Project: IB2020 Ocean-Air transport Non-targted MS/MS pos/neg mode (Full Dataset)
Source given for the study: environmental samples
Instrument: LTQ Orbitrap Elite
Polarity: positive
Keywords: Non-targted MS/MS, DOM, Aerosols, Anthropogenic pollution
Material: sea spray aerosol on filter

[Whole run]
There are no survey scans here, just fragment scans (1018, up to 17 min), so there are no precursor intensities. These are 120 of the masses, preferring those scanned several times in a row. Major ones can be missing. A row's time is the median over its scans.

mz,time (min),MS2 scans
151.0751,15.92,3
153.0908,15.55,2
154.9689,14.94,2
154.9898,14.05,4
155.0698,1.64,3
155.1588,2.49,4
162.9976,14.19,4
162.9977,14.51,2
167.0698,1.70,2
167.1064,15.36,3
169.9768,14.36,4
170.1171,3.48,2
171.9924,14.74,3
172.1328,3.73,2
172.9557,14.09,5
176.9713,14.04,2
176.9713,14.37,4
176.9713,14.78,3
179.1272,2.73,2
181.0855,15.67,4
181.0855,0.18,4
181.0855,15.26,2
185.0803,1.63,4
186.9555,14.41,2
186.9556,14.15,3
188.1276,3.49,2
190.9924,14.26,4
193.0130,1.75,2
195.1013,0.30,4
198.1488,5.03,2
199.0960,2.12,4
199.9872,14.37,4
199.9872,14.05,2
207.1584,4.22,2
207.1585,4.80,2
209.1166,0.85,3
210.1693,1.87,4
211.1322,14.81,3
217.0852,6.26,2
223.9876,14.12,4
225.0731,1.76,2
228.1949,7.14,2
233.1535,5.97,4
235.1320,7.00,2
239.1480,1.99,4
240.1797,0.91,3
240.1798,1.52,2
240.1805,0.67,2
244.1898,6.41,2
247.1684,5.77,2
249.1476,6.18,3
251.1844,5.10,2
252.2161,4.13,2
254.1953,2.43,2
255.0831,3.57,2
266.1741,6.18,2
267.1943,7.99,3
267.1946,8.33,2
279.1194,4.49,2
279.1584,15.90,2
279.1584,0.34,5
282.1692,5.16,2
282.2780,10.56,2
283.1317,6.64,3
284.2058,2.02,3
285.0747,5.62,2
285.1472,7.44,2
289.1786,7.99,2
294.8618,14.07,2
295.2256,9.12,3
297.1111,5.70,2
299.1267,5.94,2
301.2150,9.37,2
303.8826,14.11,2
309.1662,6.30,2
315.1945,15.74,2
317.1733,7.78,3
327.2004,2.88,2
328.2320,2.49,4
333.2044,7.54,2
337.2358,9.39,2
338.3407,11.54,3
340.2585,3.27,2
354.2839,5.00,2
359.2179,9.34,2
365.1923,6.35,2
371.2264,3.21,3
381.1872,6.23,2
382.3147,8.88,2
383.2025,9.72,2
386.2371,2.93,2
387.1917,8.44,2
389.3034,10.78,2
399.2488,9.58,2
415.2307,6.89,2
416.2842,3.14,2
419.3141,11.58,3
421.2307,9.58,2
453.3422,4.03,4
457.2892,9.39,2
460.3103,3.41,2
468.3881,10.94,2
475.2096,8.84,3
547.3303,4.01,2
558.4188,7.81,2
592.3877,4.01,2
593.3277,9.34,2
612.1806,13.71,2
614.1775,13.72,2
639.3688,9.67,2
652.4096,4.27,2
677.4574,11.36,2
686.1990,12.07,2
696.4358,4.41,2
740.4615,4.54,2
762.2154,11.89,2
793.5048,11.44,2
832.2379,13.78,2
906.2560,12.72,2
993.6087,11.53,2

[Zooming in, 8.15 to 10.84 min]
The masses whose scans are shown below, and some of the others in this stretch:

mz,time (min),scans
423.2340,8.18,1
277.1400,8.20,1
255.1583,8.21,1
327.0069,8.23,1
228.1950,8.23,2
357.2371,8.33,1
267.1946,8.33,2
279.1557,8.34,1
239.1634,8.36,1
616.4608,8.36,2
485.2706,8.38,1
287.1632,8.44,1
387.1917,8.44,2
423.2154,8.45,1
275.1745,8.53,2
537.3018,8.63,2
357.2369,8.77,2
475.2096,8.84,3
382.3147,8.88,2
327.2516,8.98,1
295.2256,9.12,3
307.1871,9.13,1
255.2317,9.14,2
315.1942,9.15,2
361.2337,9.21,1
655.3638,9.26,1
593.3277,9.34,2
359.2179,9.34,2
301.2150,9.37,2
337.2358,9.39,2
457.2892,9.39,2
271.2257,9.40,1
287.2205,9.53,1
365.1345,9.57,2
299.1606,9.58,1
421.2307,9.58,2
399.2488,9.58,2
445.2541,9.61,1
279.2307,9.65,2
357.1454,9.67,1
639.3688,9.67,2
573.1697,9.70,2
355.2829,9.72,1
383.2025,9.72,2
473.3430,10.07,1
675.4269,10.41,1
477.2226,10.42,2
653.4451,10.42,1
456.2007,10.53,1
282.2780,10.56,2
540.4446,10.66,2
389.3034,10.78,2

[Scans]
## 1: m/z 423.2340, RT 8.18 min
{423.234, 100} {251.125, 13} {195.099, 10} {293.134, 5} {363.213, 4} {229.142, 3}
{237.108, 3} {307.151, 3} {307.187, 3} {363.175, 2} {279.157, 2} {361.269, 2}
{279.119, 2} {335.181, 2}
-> C21H36NaO7+; most likely C21H36O7 as [M+Na]+. No structure assigned.
Peaks:
- m/z 195.099 C9H16NaO3+
- m/z 229.142 C12H21O4+
- m/z 237.108 C11H18NaO4+
- m/z 251.125 C12H20NaO4+
- m/z 279.119 C13H20NaO5+
- m/z 293.134 C14H22NaO5+
- m/z 307.151 C15H24NaO5+
- m/z 307.187 C16H28NaO4+
- m/z 335.181 C17H28NaO5+ (loss of C4H8O2)
- m/z 363.213 C19H32NaO5+ (loss of C2H4O2)
- m/z 423.234 C21H36NaO7+ precursor

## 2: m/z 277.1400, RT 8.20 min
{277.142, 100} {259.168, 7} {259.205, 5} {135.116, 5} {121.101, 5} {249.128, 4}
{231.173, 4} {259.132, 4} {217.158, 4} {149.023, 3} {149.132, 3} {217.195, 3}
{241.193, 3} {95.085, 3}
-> Fragments with one fitting formula: 149.132 C11H17+, 135.116 C10H15+, 121.101 C9H13+, 95.085 C7H11+.

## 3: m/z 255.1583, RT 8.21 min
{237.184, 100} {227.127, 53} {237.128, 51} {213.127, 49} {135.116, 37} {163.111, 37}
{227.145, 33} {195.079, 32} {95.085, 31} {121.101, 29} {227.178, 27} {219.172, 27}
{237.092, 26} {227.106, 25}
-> Ion formula probably C14H23O4+.

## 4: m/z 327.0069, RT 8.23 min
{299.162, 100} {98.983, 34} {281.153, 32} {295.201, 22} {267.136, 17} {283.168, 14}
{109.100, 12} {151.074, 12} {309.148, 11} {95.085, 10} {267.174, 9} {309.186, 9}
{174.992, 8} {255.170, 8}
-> Ion formula probably C9H19Cl3O4P+. A better scan would help confirm this.

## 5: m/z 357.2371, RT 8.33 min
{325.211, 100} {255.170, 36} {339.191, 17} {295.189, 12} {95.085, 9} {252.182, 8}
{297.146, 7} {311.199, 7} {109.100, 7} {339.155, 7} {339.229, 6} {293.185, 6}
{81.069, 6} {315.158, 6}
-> The ion is C18H33N2O5+. A better scan would help confirm this.
Peaks:
- m/z 81.069 C6H9+
- m/z 95.085 C7H11+
- m/z 109.100 C8H13+
- m/z 255.170 C13H23N2O3+
- m/z 293.185 C16H25N2O3+
- m/z 295.189 C17H27O4+ (loss of CH6N2O)
- m/z 325.211 C17H29N2O4+ (loss of CH4O)

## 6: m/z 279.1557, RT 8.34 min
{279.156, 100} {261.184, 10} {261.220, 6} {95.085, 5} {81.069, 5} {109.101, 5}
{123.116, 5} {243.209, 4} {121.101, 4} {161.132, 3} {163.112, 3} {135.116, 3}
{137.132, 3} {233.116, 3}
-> Ion formula probably C14H24NaO4+. Another ion of the same compound would help confirm this.
Peaks:
- m/z 81.069 C6H9+
- m/z 95.085 C7H11+
- m/z 109.101 C8H13+
- m/z 121.101 C9H13+
- m/z 123.116 C9H15+
- m/z 135.116 C10H15+
- m/z 137.132 C10H17+
- m/z 161.132 C12H17+
- m/z 163.112 C11H15O+
- m/z 279.156 C14H24NaO4+ precursor

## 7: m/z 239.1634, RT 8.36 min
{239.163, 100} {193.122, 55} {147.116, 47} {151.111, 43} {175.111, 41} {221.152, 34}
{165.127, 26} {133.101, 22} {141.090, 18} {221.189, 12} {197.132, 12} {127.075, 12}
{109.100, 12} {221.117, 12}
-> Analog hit: Methyl jasmonate | CCC=CCC1C(=O)CCC1CC(=O)OC | [M+H]+ | delta +14.0157 | +CH2. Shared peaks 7, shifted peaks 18. So [M+H]+ of C14H22O3. The scaffold is a hypothesis.
Peaks:
- m/z 109.100 C8H13+
- m/z 133.101 C10H13+
- m/z 147.116 C11H15+ (loss of C3H8O3)
- m/z 151.111 C10H15O+ (loss of C4H8O2)
- m/z 165.127 C11H17O+ (loss of C3H6O2)
- m/z 175.111 C12H15O+
- m/z 193.122 C12H17O2+ (loss of C2H6O)
- m/z 221.152 C14H21O2+ (loss of H2O)
- m/z 239.163 C14H23O3+ precursor

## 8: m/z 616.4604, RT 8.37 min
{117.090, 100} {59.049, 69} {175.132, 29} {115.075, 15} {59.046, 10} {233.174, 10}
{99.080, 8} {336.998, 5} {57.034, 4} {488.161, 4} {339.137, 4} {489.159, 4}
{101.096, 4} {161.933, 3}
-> [M+NH4]+ of C30H62O11; best candidate, uncertain: PPG (10), CC(O)COC(C)COC(C)COC(C)COC(C)COC(C)COC(C)COC(C)COC(C)COC(C)CO. Class: Organooxygen compounds.
Ranked candidates for C30H62O11 [M+NH4]+:
- PPG (10), CC(O)COC(C)COC(C)COC(C)COC(C)COC(C)COC(C)COC(C)COC(C)COC(C)CO: 0.65
- CC(O)COC(C)COC(C)COC(C)COC(C)COCC(C)OCC(C)OCC(C)OCC(C)OCC(C)O: 0.07
- something else: 0.28
Peaks:
- m/z 57.034 C3H5O+
- m/z 59.049 C3H7O+
- m/z 99.080 C6H11O+
- m/z 115.075 C6H11O2+
- m/z 117.090 C6H13O2+
- m/z 175.132 C9H19O3+
- m/z 233.174 C12H25O4+

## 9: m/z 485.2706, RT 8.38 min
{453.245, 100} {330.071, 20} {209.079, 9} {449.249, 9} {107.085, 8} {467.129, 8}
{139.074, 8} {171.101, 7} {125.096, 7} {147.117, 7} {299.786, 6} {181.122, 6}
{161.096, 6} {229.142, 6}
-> C23H42NaO9+; most likely C23H42O9 as [M+Na]+. No structure assigned. A better scan would help confirm this.
Peaks:
- m/z 107.085 C8H11+
- m/z 125.096 C8H13O+
- m/z 139.074 C8H11O2+
- m/z 147.117 C11H15+
- m/z 161.096 C11H13O+
- m/z 171.101 C9H15O3+
- m/z 181.122 C11H17O2+
- m/z 209.079 C11H13O4+
- m/z 229.142 C12H21O4+
- m/z 453.245 C22H38NaO8+ (loss of CH4O)

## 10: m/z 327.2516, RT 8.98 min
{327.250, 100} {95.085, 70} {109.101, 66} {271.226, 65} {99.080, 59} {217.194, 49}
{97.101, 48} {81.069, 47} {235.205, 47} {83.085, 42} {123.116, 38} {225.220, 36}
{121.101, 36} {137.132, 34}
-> The ion is C19H35O4+.
Peaks:
- m/z 81.069 C6H9+
- m/z 83.085 C6H11+
- m/z 95.085 C7H11+
- m/z 97.101 C7H13+
- m/z 99.080 C6H11O+
- m/z 109.101 C8H13+
- m/z 121.101 C9H13+
- m/z 123.116 C9H15+
- m/z 137.132 C10H17+
- m/z 217.194 C16H25+
- m/z 225.220 C15H29O+
- m/z 235.205 C16H27O+ (loss of C3H8O3)
- m/z 271.226 C16H31O3+ (loss of C3H4O)
- m/z 327.250 C19H35O4+ precursor

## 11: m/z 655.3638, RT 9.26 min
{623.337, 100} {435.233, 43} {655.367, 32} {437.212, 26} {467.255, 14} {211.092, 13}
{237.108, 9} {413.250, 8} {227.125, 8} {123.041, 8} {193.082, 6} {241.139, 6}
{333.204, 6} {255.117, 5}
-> C32H56NaO12+; most likely C32H56O12 as [M+Na]+. No structure assigned.
Peaks:
- m/z 123.041 C5H8NaO2+
- m/z 193.082 C9H14NaO3+
- m/z 211.092 C9H16NaO4+
- m/z 227.125 C10H20NaO4+
- m/z 237.108 C11H18NaO4+
- m/z 241.139 C11H22NaO4+
- m/z 333.204 C20H29O4+
- m/z 413.250 C20H38NaO7+
- m/z 435.233 C22H36NaO7+
- m/z 437.212 C21H34NaO8+
- m/z 623.337 C31H52NaO11+ (loss of CH4O)
- m/z 655.367 C32H56NaO12+ precursor

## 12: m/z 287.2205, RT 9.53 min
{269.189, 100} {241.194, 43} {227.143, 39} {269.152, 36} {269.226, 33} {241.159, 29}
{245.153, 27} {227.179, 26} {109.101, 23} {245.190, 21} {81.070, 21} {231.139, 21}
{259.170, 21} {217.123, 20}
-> Ion formula probably C16H31O4+.

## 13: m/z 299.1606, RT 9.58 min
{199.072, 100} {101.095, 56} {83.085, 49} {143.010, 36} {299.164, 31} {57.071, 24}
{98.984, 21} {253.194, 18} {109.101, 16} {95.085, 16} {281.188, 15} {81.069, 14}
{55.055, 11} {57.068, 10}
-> The ion is C12H28O6P+. Class: Organic phosphoric acids and derivatives. Possibly formed in the source.
Peaks:
- m/z 55.055 C4H7+
- m/z 57.071 C4H9+
- m/z 81.069 C6H9+
- m/z 83.085 C6H11+
- m/z 95.085 C7H11+
- m/z 98.984 H4O4P+
- m/z 101.095 C6H13O+
- m/z 109.101 C8H13+
- m/z 143.010 C2H8O5P+
- m/z 199.072 C6H16O5P+

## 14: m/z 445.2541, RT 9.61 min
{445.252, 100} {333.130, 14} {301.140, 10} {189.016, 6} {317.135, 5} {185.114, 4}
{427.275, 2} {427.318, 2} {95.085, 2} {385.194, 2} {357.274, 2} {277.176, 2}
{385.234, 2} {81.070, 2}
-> Ion formula probably C24H38NaO6+.
Peaks:
- m/z 81.070 C6H9+
- m/z 95.085 C7H11+
- m/z 185.114 C8H18NaO3+
- m/z 189.016 C8H6NaO4+
- m/z 277.176 C15H26NaO3+
- m/z 301.140 C16H22NaO4+
- m/z 317.135 C16H22NaO5+
- m/z 333.130 C16H22NaO6+
- m/z 357.274 C22H38NaO2+ (loss of C2O4)
- m/z 385.234 C22H34NaO4+ (loss of C2H4O2)
- m/z 445.252 C24H38NaO6+ precursor

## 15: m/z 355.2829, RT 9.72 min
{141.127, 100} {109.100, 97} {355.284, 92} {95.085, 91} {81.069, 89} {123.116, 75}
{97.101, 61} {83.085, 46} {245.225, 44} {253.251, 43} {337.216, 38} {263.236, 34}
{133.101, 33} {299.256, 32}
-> The ion is C21H39O4+.
Peaks:
- m/z 81.069 C6H9+
- m/z 83.085 C6H11+
- m/z 95.085 C7H11+
- m/z 97.101 C7H13+
- m/z 109.100 C8H13+
- m/z 123.116 C9H15+
- m/z 133.101 C10H13+
- m/z 141.127 C9H17O+
- m/z 245.225 C18H29+
- m/z 253.251 C17H33O+
- m/z 263.236 C18H31O+ (loss of C3H8O3)
- m/z 299.256 C18H35O3+ (loss of C3H4O)
- m/z 355.284 C21H39O4+ precursor

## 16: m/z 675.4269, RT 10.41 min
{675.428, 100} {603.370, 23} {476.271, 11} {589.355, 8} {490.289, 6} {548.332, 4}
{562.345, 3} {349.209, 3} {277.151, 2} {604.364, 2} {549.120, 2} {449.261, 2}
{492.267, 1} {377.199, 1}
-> C34H60N4NaO8+; most likely C34H60N4O8 as [M+Na]+. No structure assigned. Class: Peptidomimetics.
Ranked candidates for C34H60N4O8 [M+Na]+:
- CC(C)CC1NC(=O)C(C(C)C)NC(=O)C(C(C)C)OC(=O)C(CC(C)C)N(C)C(=O)C(C(C)C)NC(=O)C(CC(C)C)OC1=O: 0.06
- Sporidesmolide II, CCC(C)C1N=C(O)C(C(C)C)OC(=O)C(CC(C)C)N(C)C(=O)C(C(C)C)N=C(O)C(C(C)C)OC(=O)C(CC(C)C)N=C1O: 0.05
- CC(C)CC1C(=O)OC(C(C)C)C(=O)NC(C(C)C)C(=O)N(C)C(CC(C)C)C(=O)OC(C(C)C)C(=O)NC(C(C)C)C(=O)N1C (in silico): 0.04
- CCC(C)C1C(=O)OC(C(C)C)C(=O)NC(C(C)C)C(=O)N(C)C(CC(C)C)C(=O)OC(C(C)C)C(=O)NC(C(C)C)C(=O)N1C (in silico): 0.03
- something else: 0.82
Peaks:
- m/z 277.151 C13H22N2NaO3+
- m/z 349.209 C17H30N2NaO4+
- m/z 377.199 C13H30N4NaO7+
- m/z 449.261 C22H38N2NaO6+
- m/z 476.271 C23H39N3NaO6+
- m/z 490.289 C26H40N3O6+
- m/z 492.267 C23H39N3NaO7+
- m/z 562.345 C28H49N3NaO7+
- m/z 589.355 C29H50N4NaO7+ (loss of C5H10O)
- m/z 603.370 C30H52N4NaO7+ (loss of C4H8O)
- m/z 675.428 C34H60N4NaO8+ precursor

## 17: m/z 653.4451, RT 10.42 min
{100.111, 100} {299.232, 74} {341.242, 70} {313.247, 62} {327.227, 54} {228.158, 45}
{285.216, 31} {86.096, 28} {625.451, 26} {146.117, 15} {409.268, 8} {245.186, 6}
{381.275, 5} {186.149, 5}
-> Appears at about the same time as scan 16, and together they fit one molecule, C34H60N4O8, as [M+Na]+ there and [M+H]+ here. So this ion is probably C34H61N4O8+.
Peaks:
- m/z 86.096 C5H12N+
- m/z 100.111 C6H14N+
- m/z 146.117 C7H16NO2+
- m/z 228.158 C12H22NO3+
- m/z 285.216 C15H29N2O3+
- m/z 299.232 C16H31N2O3+
- m/z 313.247 C17H33N2O3+
- m/z 327.227 C17H31N2O4+
- m/z 341.242 C18H33N2O4+
- m/z 409.268 C22H37N2O5+
- m/z 625.451 C33H61N4O7+ (loss of CO)

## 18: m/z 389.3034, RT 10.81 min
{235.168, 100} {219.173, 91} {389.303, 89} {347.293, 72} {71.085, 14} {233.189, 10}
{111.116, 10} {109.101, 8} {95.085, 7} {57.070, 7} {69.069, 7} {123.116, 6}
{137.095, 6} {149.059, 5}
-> The ion is C25H41O3+.
Peaks:
- m/z 57.070 C4H9+
- m/z 69.069 C5H9+
- m/z 71.085 C5H11+
- m/z 95.085 C7H11+
- m/z 109.101 C8H13+
- m/z 111.116 C8H15+
- m/z 123.116 C9H15+
- m/z 137.095 C9H13O+
- m/z 149.059 C9H9O2+
- m/z 219.173 C15H23O+
- m/z 233.189 C16H25O+
- m/z 235.168 C15H23O2+
- m/z 347.293 C23H39O2+ (loss of C2H2O)
- m/z 389.303 C25H41O3+ precursor

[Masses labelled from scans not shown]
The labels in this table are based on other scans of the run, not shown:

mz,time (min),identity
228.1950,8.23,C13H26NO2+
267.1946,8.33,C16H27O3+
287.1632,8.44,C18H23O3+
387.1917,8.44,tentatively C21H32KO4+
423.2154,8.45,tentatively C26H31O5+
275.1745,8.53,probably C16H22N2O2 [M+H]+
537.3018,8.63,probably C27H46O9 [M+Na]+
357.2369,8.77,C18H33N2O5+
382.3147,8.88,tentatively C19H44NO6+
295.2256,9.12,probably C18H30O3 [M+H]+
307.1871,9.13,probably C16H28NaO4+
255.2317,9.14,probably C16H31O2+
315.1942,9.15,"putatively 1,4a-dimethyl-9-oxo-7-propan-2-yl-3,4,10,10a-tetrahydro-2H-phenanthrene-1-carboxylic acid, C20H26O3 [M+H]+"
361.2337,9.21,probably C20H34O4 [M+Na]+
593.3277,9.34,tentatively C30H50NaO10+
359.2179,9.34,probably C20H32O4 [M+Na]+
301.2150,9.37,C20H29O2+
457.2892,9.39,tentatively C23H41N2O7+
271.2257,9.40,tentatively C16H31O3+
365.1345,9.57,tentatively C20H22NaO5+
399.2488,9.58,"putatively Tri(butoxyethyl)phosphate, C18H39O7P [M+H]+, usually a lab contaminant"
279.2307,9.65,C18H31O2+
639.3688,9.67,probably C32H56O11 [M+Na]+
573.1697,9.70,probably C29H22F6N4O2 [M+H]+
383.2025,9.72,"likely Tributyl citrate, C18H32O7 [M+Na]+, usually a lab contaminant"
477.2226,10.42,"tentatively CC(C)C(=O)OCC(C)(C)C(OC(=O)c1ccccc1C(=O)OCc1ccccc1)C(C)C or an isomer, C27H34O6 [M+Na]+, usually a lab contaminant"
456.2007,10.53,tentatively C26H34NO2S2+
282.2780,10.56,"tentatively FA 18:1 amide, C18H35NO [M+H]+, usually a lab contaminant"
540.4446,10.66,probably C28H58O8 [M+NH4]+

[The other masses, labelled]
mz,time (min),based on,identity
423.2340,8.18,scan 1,probably C21H36O7 [M+Na]+
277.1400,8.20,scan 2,unassigned
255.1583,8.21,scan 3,tentatively C14H23O4+
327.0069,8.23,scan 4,tentatively C9H19Cl3O4P+
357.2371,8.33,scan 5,probably C18H33N2O5+
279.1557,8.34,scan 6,tentatively C14H24NaO4+
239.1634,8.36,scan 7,probably C14H22O3 [M+H]+
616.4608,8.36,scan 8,"tentatively PPG (10), C30H62O11 [M+NH4]+, usually a lab contaminant"
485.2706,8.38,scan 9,probably C23H42O9 [M+Na]+
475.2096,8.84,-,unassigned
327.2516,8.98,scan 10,C19H35O4+
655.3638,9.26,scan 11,probably C32H56O12 [M+Na]+
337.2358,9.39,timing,probably [M+H]+ of the molecule that gives 359.2179 (C20H32O4)
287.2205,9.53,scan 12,tentatively C16H31O4+
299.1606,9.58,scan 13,C12H28O6P+
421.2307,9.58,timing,"probably [M+Na]+ of the molecule that gives 399.2488 (putatively Tri(butoxyethyl)phosphate), usually a lab contaminant"
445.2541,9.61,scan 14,tentatively C24H38NaO6+
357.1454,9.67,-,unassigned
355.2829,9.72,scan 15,C21H39O4+
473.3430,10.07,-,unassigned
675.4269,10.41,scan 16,probably C34H60N4O8 [M+Na]+
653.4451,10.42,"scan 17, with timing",probably [M+H]+ of the molecule that gives 675.4269 (C34H60N4O8)
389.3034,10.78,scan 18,C25H41O3+

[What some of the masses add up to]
- At 9.34 min, 2 masses probably come from one molecule, C20H32O4: 359.2179 [M+Na]+ and 337.2358 [M+H]+.
- At 9.58 min, 2 masses probably come from one molecule, putatively Tri(butoxyethyl)phosphate (C18H39O7P), usually a lab contaminant: 399.2488 [M+H]+ and 421.2307 [M+Na]+.
- At 10.41 min, 2 masses probably come from one molecule, C34H60N4O8: 675.4269 [M+Na]+ and 653.4451 [M+H]+.